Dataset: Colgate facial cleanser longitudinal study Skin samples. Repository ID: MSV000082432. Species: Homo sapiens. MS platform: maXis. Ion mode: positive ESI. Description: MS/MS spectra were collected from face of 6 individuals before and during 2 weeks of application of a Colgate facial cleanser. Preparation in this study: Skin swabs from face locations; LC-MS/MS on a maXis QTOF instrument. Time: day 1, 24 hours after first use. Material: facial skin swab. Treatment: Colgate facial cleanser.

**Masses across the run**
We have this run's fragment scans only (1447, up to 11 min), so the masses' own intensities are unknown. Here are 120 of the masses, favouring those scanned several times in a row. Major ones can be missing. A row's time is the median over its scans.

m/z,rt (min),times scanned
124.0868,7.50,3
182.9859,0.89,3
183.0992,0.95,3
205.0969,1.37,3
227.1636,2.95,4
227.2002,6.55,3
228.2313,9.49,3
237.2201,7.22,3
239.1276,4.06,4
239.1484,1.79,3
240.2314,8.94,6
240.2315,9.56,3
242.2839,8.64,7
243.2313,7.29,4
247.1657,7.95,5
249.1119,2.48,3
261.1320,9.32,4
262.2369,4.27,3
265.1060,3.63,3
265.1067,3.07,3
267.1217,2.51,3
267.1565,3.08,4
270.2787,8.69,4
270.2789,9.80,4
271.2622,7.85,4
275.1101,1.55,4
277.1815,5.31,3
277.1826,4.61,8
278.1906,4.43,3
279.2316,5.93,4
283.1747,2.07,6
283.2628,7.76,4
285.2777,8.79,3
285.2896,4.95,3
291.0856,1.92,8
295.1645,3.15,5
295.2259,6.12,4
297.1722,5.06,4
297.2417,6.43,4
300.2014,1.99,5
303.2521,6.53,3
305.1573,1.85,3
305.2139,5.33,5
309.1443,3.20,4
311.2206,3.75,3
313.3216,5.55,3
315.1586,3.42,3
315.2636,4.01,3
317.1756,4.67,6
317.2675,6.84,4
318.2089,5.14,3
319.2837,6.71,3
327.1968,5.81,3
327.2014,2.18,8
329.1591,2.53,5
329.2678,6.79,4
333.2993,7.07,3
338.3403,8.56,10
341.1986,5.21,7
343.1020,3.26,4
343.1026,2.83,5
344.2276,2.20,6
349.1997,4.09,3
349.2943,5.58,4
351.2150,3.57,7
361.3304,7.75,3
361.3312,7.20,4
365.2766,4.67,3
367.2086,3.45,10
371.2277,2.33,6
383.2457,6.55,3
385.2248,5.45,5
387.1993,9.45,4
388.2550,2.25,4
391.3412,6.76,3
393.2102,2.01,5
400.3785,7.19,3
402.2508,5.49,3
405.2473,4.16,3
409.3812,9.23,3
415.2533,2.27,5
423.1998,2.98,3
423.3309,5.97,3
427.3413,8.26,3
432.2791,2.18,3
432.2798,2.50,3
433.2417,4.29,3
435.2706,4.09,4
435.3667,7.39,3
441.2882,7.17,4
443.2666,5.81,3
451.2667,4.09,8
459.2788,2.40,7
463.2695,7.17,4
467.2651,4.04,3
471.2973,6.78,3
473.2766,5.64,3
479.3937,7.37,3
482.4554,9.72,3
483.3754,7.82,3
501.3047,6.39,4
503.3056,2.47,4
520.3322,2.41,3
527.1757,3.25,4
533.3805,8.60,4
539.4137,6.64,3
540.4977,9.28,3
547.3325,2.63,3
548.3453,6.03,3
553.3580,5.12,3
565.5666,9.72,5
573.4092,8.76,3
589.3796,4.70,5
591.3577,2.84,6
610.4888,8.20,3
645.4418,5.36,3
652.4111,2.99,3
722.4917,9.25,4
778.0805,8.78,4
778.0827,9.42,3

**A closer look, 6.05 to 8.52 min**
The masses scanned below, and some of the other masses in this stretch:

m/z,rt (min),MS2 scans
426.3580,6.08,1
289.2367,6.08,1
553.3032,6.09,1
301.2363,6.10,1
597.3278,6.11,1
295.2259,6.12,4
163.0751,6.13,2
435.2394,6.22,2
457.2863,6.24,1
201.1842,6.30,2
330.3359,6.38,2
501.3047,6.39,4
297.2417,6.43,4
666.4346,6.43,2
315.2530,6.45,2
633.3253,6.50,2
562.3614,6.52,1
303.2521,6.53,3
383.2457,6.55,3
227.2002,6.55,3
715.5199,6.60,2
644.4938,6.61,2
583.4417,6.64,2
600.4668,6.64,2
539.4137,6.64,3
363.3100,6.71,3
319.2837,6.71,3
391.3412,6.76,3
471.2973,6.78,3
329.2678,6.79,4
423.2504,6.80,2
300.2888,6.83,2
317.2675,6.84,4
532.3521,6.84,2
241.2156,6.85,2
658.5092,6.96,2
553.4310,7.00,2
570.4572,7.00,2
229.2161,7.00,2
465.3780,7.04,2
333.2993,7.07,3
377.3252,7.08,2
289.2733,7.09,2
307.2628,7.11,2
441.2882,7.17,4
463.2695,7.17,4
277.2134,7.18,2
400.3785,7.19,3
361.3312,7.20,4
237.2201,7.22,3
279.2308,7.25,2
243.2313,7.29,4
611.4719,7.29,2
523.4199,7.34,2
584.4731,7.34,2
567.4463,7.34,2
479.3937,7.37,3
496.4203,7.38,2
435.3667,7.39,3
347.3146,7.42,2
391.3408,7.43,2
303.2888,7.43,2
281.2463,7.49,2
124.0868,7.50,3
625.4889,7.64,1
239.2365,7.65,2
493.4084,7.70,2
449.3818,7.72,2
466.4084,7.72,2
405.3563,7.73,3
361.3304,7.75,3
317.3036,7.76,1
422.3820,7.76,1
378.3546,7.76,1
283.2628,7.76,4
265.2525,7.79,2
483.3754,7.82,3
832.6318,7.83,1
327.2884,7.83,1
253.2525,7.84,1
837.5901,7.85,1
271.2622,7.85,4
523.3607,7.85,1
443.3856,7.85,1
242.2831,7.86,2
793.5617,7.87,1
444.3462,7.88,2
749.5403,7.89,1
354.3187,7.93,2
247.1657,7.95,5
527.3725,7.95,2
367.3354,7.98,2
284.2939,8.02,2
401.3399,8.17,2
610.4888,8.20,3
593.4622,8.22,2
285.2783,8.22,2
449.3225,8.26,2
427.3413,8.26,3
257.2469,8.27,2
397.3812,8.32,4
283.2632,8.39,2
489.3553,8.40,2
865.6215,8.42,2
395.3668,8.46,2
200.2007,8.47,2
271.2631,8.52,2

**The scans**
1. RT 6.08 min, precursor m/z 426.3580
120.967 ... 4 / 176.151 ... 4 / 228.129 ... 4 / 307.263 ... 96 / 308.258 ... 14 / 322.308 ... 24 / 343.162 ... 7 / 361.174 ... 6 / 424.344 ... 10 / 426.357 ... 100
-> Best ion formula, uncertain: C25H48NO4+.
Assigned peaks: 426.357: precursor; 322.308: C21H40NO+; 308.258: C19H34NO2+; 307.263: C20H35O2+

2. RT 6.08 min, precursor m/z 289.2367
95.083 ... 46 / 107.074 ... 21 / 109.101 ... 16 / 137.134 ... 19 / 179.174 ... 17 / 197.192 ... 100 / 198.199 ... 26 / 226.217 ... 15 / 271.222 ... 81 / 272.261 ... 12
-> Ion formula C16H33O4+; adduct and structure open. This scan alone may not settle the call.

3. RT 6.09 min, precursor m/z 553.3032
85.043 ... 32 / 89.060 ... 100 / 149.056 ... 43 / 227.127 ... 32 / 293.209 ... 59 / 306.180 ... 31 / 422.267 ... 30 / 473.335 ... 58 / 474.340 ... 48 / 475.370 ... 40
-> Ion C24H50NaO10S+, likely [M+Na]+ of C24H50O10S; structure open. This scan alone may not settle the call.
Chance of each structure for C24H50O10S [M+Na]+: CCCCCCCCCCCCOCCOCCOCCOCCOCCOCCOS(=O)(=O)O (0.37); other (0.63)
Assigned peaks: 227.127: C12H19O4+; 89.060: C4H9O2+

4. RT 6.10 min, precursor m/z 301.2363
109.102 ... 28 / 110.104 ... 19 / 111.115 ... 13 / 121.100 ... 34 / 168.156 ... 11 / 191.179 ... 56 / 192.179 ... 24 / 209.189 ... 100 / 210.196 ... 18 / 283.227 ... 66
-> Ion formula C17H33O4+; adduct and structure open. This scan alone may not settle the call.
Assigned peaks: 283.227: C17H31O3+; 209.189: C14H25O+; 191.179: C14H23+; 121.100: C9H13+; 109.102: C8H13+

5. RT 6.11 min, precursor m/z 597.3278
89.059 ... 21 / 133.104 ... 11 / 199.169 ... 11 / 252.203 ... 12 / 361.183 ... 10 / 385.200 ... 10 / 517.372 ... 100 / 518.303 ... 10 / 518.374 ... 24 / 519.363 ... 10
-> Best ion formula, uncertain: C26H54NaO11S+. This scan alone may not settle the call.
Chance of each structure for C26H54O11S [M+Na]+: CCCCCCCCCCCCOCCOCCOCCOCCOCCOCCOCCOS(=O)(=O)O (0.44); other (0.56)
Assigned peaks: 517.372: C26H54NaO8+; 361.183: C15H30NaO8+; 199.169: C12H23O2+; 133.104: C7H17S+; 89.059: C4H9O2+

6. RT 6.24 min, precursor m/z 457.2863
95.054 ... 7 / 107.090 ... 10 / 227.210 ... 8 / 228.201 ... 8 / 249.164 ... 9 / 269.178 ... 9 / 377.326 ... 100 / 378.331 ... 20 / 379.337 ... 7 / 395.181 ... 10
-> [M+H]+ of C21H44O8S; a weak lead is CCCCCCCCCCCCCOCCOCCOCCOCCOS(=O)(=O)O or something close to it. This scan alone may not settle the call.
Assigned peaks: 377.326: C21H45O5+; 249.164: C19H21+

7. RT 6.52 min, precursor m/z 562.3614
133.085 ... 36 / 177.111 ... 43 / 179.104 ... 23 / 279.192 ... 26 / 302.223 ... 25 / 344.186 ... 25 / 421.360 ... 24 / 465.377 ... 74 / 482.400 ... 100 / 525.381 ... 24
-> Formula: undetermined. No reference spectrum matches.

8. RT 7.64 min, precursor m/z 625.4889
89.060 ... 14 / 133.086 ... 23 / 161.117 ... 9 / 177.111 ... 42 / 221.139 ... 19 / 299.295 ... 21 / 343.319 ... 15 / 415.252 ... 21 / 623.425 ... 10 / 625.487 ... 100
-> Ion C33H69O10+, likely [M+H]+ of C33H68O10; structure open. Likely class: Organooxygen compounds.
Chance of each structure for C33H68O10 [M+H]+: CCCCCCCCCCCCCCCOCCOCCOCCOCCOCCOCCOCCOCCOCCO (0.34); other (0.66)
Assigned peaks: 625.487: precursor; 415.252: C18H39O10+; 343.319: C21H43O3+; 299.295: C19H39O2+; 221.139: C10H21O5+; 177.111: C8H17O4+; 161.117: C8H17O3+; 133.086: C6H13O3+; 89.060: C4H9O2+

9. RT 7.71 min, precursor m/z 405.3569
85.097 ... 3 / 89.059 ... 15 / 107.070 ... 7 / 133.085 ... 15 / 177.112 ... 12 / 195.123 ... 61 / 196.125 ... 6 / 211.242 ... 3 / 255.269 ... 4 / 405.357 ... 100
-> [M+H]+ of C23H48O5; a weak lead is 2-[2-[2-(2-pentadecoxyethoxy)ethoxy]ethoxy]ethanol, CCCCCCCCCCCCCCCOCCOCCOCCOCCO or something close to it. Likely class: Organooxygen compounds.
Assigned peaks: 405.357: precursor; 255.269: C17H35O+; 211.242: C15H31+; 195.123: C8H19O5+; 107.070: C4H11O3+

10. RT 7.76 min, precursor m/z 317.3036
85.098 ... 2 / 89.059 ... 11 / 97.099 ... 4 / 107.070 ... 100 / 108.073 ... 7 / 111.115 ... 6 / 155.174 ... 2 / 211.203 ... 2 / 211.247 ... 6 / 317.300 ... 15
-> Best ion formula, uncertain: C19H41O3+. This scan alone may not settle the call.
Chance of each structure for C19H40O3 [M+H]+: 2-methoxy-3-pentadecoxypropan-1-ol, CCCCCCCCCCCCCCCOCC(CO)OC (0.12); 2-(2-pentadecoxyethoxy)ethanol, CCCCCCCCCCCCCCCOCCOCCO (0.06); 3-(7-butylundecoxy)-2-methoxypropan-1-ol, CCCCC(CCCC)CCCCCCOCC(CO)OC (0.04); other (0.78)
Assigned peaks: 107.070: C4H11O3+

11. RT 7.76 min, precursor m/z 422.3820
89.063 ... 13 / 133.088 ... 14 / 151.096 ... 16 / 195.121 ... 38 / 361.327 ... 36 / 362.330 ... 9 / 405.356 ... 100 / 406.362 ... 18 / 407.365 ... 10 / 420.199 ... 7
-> Appears at about the same time as scan 9, and together they fit one molecule, C23H48O5, as [M+H]+ there and [M+NH4]+ here. The ion is then C23H52NO5+.

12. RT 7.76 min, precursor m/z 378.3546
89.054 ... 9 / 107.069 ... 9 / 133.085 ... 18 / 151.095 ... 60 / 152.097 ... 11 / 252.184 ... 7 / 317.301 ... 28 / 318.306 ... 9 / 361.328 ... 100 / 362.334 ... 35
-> Ion C21H48NO4+, likely [M+NH4]+ of C21H44O4; structure open. This scan alone may not settle the call.
Assigned peaks: 361.328: C21H45O4+; 151.095: C6H15O4+; 107.069: C4H11O3+

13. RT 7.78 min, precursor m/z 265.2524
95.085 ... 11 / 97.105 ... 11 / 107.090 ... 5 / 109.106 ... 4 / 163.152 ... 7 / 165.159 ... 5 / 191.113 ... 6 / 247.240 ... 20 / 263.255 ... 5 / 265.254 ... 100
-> Ion C18H33O+, likely [M+H]+ of C18H32O; structure open.

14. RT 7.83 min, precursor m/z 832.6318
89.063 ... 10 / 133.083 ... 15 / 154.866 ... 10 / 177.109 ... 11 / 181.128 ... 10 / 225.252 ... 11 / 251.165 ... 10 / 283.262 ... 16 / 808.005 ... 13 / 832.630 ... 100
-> Best ion formula, uncertain: C42H90NO14+. This scan alone may not settle the call.

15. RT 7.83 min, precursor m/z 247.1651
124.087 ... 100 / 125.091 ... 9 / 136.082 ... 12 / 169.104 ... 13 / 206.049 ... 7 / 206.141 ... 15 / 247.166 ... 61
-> Best ion formula, uncertain: C12H19N6+. This scan alone may not settle the call.
Assigned peaks: 247.166: precursor; 206.141: C10H16N5+; 124.087: C6H10N3+

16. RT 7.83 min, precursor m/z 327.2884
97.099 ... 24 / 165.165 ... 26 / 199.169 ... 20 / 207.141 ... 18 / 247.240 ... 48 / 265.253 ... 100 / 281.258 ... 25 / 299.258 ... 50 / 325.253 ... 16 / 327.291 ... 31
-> A weak lead: FA 18:1 ester of ethylene glycol, C20H38O3, [M+H]+.
Assigned peaks: 327.291: precursor; 299.258: C18H35O3+; 265.253: C18H33O+; 247.240: C18H31+; 199.169: C12H23O2+; 165.165: C12H21+

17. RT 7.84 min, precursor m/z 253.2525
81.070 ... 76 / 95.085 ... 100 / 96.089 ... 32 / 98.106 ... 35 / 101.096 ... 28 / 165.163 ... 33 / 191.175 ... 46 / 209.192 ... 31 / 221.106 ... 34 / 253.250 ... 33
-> Ion C17H33O+, likely [M+H]+ of C17H32O; structure open.

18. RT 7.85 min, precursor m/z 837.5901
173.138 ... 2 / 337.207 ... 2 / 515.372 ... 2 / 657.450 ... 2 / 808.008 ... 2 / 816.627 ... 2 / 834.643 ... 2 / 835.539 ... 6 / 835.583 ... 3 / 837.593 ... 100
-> Best ion formula, uncertain: C42H86NaO14+. Another ion of the same compound would help confirm this.

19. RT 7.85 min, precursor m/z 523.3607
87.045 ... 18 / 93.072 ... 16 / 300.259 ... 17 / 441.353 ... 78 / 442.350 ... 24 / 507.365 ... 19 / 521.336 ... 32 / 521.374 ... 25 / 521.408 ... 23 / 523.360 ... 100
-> Ion formula C28H52NaO7+; adduct and structure open. This scan alone may not settle the call.

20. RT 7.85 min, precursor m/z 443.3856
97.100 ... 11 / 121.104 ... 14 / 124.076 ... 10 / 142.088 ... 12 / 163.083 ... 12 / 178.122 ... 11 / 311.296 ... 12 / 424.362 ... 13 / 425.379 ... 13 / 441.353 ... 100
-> Ion formula C30H51O2+; adduct and structure open. This scan alone may not settle the call. Some main peaks are unassigned, so the spectrum may be mixed.

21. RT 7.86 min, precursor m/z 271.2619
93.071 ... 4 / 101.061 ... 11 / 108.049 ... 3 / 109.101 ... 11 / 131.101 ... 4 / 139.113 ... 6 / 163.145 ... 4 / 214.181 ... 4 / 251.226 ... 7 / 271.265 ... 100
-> Ion C17H35O2+, likely [M+H]+ of C17H34O2; structure open.

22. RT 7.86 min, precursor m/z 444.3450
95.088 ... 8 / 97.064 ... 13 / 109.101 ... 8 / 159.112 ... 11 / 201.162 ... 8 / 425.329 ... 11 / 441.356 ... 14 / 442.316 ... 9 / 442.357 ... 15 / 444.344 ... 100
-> Best ion formula, uncertain: C28H46NO3+. This scan alone may not settle the call.

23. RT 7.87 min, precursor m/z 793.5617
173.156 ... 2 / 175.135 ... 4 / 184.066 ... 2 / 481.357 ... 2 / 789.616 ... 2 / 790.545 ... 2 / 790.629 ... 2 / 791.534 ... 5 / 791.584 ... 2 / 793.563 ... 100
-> Best ion formula, uncertain: C40H82NaO13+. Another ion of the same compound would help confirm this.

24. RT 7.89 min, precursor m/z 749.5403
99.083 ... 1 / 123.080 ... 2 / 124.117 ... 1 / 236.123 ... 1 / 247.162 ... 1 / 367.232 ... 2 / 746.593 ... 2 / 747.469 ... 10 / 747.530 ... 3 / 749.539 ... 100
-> Best ion formula, uncertain: C38H78NaO12+. Another ion of the same compound would help confirm this.

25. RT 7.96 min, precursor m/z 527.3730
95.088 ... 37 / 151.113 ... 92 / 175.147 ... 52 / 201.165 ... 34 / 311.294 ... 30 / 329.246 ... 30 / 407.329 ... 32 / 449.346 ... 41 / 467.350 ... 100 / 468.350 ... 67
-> Ion formula C33H51O5+; adduct and structure open.

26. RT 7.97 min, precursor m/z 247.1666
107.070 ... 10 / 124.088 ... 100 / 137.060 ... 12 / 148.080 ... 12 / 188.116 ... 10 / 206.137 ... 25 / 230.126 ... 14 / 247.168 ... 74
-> Possibly a dimer of the ion at 124.088. Fragments with one fitting formula: 107.070 C4H11O3+. Ranked ion formulas (unconfirmed): C11H23N2O4+ 0.10. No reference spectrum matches.

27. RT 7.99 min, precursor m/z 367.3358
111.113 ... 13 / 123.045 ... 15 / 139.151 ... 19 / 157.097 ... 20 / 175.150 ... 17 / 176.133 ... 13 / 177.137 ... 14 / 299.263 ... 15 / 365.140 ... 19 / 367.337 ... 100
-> Best ion formula, uncertain: C27H43+. This scan alone may not settle the call. Some main peaks are unassigned, so the spectrum may be mixed.

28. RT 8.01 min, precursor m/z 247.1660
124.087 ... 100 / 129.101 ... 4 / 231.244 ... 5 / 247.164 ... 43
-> Best ion formula, uncertain: C12H19N6+.
Assigned peaks: 247.164: precursor; 124.087: C6H10N3+

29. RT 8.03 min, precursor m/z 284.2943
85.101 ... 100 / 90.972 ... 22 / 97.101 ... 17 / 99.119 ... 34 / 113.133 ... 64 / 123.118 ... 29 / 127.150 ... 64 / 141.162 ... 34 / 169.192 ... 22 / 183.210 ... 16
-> Ion formula C18H38NO+; adduct and structure open. This scan alone may not settle the call.

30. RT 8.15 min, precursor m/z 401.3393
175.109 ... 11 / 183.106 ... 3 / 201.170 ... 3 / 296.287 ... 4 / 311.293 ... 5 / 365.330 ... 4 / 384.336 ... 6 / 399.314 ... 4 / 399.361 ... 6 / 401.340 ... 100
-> Ion formula C27H45O2+; adduct and structure open. This scan alone may not settle the call.

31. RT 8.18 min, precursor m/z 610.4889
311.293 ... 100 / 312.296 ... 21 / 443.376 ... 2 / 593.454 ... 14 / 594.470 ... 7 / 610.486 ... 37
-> [M+NH4]+ of C32H64O9; a weak lead is CCCCCCCCCCCCCCCCCC(=O)OCCOCCOCCOCCOCCOCCOCCO or something close to it. Likely class: Fatty Acyls.
Assigned peaks: 610.486: precursor; 311.293: C20H39O2+

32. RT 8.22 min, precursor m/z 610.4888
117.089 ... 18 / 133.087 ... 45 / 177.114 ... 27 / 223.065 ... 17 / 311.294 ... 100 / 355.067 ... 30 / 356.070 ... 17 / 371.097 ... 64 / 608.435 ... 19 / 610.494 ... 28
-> Ion formula C32H68NO9+; adduct and structure open. Another ion of the same compound would help confirm this.

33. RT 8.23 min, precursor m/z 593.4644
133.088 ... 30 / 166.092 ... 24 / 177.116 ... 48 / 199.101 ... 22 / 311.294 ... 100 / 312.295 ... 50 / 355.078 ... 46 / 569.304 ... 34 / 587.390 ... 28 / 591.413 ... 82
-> Appears at about the same time as scan 31, and together they fit one molecule, C32H64O9, as [M+NH4]+ there and [M+H]+ here. That would make the ion C32H65O9+.

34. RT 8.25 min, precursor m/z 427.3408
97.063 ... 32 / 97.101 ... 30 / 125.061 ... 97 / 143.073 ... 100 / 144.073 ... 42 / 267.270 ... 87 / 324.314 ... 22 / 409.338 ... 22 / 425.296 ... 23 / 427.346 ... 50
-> Fragments with one fitting formula: 125.061 C7H9O2+, 97.101 C7H13+. Formula: undetermined. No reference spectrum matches.

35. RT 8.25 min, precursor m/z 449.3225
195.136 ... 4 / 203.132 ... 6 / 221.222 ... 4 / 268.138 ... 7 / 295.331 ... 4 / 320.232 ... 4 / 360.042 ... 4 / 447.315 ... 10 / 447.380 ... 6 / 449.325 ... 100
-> Best ion formula, uncertain: C25H46NaO5+. Another ion of the same compound would help confirm this.

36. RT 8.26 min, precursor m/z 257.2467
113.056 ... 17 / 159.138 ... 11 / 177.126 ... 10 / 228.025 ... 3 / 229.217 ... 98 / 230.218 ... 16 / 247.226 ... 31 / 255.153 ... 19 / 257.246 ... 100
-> [M+H]+ of C16H32O2; a weak lead is Ethyl myristate, CCCCCCCCCCCCCC(=O)OCC or something close to it. Likely class: Fatty Acyls.
Assigned peaks: 257.246: precursor; 229.217: C14H29O2+; 159.138: C9H19O2+

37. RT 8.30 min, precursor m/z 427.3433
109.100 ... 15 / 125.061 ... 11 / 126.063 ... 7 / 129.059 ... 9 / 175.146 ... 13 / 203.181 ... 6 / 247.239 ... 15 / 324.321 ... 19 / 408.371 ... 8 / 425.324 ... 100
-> Best ion formula, uncertain: C25H47O5+. This scan alone may not settle the call.

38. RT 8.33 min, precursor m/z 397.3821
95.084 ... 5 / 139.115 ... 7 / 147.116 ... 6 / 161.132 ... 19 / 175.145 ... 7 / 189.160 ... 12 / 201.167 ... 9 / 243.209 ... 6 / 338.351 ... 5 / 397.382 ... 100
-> Best ion formula, uncertain: C29H49+.

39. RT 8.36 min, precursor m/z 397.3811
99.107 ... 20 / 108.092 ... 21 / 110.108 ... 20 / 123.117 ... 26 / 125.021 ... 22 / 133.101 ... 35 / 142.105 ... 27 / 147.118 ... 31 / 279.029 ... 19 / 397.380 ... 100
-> Best ion formula, uncertain: C29H49+. This scan alone may not settle the call.

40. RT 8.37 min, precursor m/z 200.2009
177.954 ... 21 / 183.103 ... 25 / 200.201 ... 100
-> Best ion formula, uncertain: C12H26NO+.

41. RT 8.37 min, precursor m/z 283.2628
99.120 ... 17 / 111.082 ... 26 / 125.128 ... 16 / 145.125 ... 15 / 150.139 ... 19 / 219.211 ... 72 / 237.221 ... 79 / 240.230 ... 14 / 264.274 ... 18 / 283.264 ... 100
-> A weak lead: FA 16:1 ethyl ester, C18H34O2, [M+H]+.
Assigned peaks: 283.264: precursor; 237.221: C16H29O+; 219.211: C16H27+

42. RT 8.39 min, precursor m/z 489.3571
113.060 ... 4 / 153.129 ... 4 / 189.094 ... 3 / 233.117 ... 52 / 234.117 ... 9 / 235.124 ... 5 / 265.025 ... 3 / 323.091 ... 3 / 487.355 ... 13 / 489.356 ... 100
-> Ion C28H50NaO5+, likely [M+Na]+ of C28H50O5; structure open.
Assigned peaks: 489.356: precursor; 233.117: C14H17O3+; 113.060: C6H9O2+

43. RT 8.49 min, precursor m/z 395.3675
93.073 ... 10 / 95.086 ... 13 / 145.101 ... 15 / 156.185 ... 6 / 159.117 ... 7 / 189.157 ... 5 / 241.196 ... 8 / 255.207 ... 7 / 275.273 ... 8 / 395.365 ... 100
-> Best ion formula, uncertain: C29H47+. This scan alone may not settle the call.

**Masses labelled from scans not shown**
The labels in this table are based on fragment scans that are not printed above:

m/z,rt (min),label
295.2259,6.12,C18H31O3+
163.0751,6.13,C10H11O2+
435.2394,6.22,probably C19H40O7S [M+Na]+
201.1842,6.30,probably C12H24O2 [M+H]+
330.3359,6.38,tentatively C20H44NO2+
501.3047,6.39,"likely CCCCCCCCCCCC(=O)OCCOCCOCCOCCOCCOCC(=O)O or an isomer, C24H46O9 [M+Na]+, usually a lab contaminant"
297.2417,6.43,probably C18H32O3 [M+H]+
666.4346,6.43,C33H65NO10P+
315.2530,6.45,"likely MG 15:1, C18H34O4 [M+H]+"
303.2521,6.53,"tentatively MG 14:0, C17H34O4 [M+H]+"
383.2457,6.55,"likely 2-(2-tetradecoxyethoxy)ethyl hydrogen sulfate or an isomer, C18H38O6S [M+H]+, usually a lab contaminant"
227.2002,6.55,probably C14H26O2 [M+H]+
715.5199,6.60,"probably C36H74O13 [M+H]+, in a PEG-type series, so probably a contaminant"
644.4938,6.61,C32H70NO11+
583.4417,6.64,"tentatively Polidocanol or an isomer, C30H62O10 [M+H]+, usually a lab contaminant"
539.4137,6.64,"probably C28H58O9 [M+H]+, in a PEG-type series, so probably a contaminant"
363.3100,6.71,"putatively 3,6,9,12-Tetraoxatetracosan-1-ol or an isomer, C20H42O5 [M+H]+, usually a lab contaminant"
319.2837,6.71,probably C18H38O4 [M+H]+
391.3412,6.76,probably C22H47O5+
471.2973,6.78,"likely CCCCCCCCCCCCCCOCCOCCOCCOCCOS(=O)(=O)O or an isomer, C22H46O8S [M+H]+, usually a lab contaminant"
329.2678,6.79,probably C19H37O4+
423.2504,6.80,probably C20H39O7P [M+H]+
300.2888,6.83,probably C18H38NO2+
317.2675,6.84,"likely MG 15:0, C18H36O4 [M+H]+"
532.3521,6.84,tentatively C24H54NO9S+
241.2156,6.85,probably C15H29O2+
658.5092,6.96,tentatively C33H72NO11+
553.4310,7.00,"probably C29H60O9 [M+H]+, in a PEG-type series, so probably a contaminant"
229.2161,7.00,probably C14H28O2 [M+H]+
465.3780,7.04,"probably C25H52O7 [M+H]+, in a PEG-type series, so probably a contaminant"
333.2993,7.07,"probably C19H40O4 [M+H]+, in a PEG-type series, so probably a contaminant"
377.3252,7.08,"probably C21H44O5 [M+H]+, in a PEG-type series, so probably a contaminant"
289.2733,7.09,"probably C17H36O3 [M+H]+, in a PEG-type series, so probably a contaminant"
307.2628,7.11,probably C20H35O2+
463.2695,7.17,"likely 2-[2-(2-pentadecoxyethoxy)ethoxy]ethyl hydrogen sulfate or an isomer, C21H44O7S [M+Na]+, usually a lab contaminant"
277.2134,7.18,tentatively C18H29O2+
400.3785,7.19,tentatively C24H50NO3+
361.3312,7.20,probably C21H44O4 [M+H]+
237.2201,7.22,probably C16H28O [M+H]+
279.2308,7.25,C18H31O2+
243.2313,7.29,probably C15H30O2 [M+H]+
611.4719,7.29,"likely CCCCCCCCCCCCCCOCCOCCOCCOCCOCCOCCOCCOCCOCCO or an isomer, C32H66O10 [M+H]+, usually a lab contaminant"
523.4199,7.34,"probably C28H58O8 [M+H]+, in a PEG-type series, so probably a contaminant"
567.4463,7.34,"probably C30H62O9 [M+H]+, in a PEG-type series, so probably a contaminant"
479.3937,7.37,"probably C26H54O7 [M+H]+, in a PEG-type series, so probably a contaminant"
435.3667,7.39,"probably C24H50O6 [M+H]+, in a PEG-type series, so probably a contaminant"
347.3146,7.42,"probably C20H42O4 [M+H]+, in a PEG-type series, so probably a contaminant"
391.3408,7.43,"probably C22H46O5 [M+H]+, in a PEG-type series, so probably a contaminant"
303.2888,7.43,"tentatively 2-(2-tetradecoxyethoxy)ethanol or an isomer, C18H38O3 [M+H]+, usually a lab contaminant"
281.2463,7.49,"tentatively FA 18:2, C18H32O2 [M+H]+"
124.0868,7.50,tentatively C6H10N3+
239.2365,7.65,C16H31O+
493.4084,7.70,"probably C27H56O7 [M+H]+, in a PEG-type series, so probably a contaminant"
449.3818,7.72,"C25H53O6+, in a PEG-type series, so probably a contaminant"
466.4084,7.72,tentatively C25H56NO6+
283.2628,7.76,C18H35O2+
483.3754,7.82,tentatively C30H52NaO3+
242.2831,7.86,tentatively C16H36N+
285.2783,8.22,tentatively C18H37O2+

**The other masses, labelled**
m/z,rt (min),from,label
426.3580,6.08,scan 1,tentatively C25H48NO4+
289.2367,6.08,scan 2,probably C16H33O4+
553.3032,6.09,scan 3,probably C24H50O10S [M+Na]+
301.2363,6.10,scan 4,probably C17H33O4+
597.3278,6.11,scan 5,tentatively C26H54NaO11S+
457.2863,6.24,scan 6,"tentatively CCCCCCCCCCCCCOCCOCCOCCOCCOS(=O)(=O)O or an isomer, C21H44O8S [M+H]+, usually a lab contaminant"
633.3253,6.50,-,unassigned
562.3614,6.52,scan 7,unassigned
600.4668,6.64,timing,"probably [M+NH4]+ of the molecule that gives 583.4417 (tentatively Polidocanol or an isomer), usually a lab contaminant"
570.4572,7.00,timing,"probably [M+NH4]+ of the molecule that gives 553.4310 (C29H60O9), in a PEG-type series, so probably a contaminant"
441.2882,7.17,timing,"probably [M+H]+ of the molecule that gives 463.2695 (C21H44O7S), usually a lab contaminant"
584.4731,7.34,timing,"probably [M+NH4]+ of the molecule that gives 567.4463 (C30H62O9), in a PEG-type series, so probably a contaminant"
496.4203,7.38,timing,"probably [M+NH4]+ of the molecule that gives 479.3937 (C26H54O7), in a PEG-type series, so probably a contaminant"
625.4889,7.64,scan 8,probably C33H68O10 [M+H]+
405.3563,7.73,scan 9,"tentatively 2-[2-[2-(2-pentadecoxyethoxy)ethoxy]ethoxy]ethanol or an isomer, C23H48O5 [M+H]+, usually a lab contaminant"
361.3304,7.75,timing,probably [M+H]+ of the molecule that gives 378.3546 (C21H44O4)
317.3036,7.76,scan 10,"tentatively C19H41O3+, in a PEG-type series, so probably a contaminant"
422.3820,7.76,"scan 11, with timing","probably [M+NH4]+ of the molecule that gives 405.3563 (C23H48O5), usually a lab contaminant"
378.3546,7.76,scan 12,probably C21H44O4 [M+NH4]+
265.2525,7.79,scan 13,probably C18H32O [M+H]+
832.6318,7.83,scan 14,tentatively C42H90NO14+
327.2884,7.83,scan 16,"tentatively FA 18:1 ester of ethylene glycol, C20H38O3 [M+H]+, usually a lab contaminant"
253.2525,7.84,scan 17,probably C17H32O [M+H]+
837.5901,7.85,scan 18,tentatively C42H86NaO14+
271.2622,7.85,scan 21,probably C17H34O2 [M+H]+
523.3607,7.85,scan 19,probably C28H52NaO7+
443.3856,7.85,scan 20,probably C30H51O2+ (the spectrum may be mixed)
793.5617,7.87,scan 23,tentatively C40H82NaO13+
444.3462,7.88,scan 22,tentatively C28H46NO3+
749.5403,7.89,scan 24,tentatively C38H78NaO12+
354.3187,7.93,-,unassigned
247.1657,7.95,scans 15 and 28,tentatively C12H19N6+
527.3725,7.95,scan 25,probably C33H51O5+
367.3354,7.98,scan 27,tentatively C27H43+ (the spectrum may be mixed)
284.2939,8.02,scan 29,probably C18H38NO+
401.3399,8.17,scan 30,probably C27H45O2+
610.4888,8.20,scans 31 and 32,"tentatively CCCCCCCCCCCCCCCCCC(=O)OCCOCCOCCOCCOCCOCCOCCO or an isomer, C32H64O9 [M+NH4]+, usually a lab contaminant"
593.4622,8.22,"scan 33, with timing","probably [M+H]+ of the molecule that gives 610.4888 (tentatively CCCCCCCCCCCCCCCCCC(=O)OCCOCCOCCOCCOCCOCCOCCO or an isomer), usually a lab contaminant"
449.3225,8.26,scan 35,tentatively C25H46NaO5+
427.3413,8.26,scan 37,tentatively C25H47O5+
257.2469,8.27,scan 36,"tentatively Ethyl myristate or an isomer, C16H32O2 [M+H]+"
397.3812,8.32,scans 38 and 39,tentatively C29H49+
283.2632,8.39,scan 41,"tentatively FA 16:1 ethyl ester, C18H34O2 [M+H]+"
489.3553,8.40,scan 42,probably C28H50O5 [M+Na]+
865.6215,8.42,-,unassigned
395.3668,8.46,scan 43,tentatively C29H47+
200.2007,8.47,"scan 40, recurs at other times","tentatively C12H26NO+ (perhaps background, or a peak's tail)"
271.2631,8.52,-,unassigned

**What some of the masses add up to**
- At 6.64 min, 2 masses probably come from one molecule, tentatively Polidocanol or an isomer (C30H62O10), usually a lab contaminant: 583.4417 [M+H]+ and 600.4668 [M+NH4]+.
- At 7.00 min, 2 masses probably come from one molecule, C29H60O9, in a PEG-type series, so probably a contaminant: 553.4310 [M+H]+ and 570.4572 [M+NH4]+.
- At 7.17 min, 2 masses probably come from one molecule, likely 2-[2-(2-pentadecoxyethoxy)ethoxy]ethyl hydrogen sulfate or an isomer (C21H44O7S), usually a lab contaminant: 463.2695 [M+Na]+ and 441.2882 [M+H]+.
- At 7.34 min, 2 masses probably come from one molecule, C30H62O9, in a PEG-type series, so probably a contaminant: 567.4463 [M+H]+ and 584.4731 [M+NH4]+.
- At 7.37 min, 2 masses probably come from one molecule, C26H54O7, in a PEG-type series, so probably a contaminant: 479.3937 [M+H]+ and 496.4203 [M+NH4]+.
- At 7.73 min, 2 masses probably come from one molecule, tentatively 2-[2-[2-(2-pentadecoxyethoxy)ethoxy]ethoxy]ethanol or an isomer (C23H48O5), usually a lab contaminant: 405.3563 [M+H]+ and 422.3820 [M+NH4]+.
- At 7.76 min, 2 masses probably come from one molecule, C21H44O4: 378.3546 [M+NH4]+ and 361.3304 [M+H]+.
- At 8.20 min, 2 masses probably come from one molecule, tentatively CCCCCCCCCCCCCCCCCC(=O)OCCOCCOCCOCCOCCOCCOCCO or an isomer (C32H64O9), usually a lab contaminant: 610.4888 [M+NH4]+ and 593.4622 [M+H]+.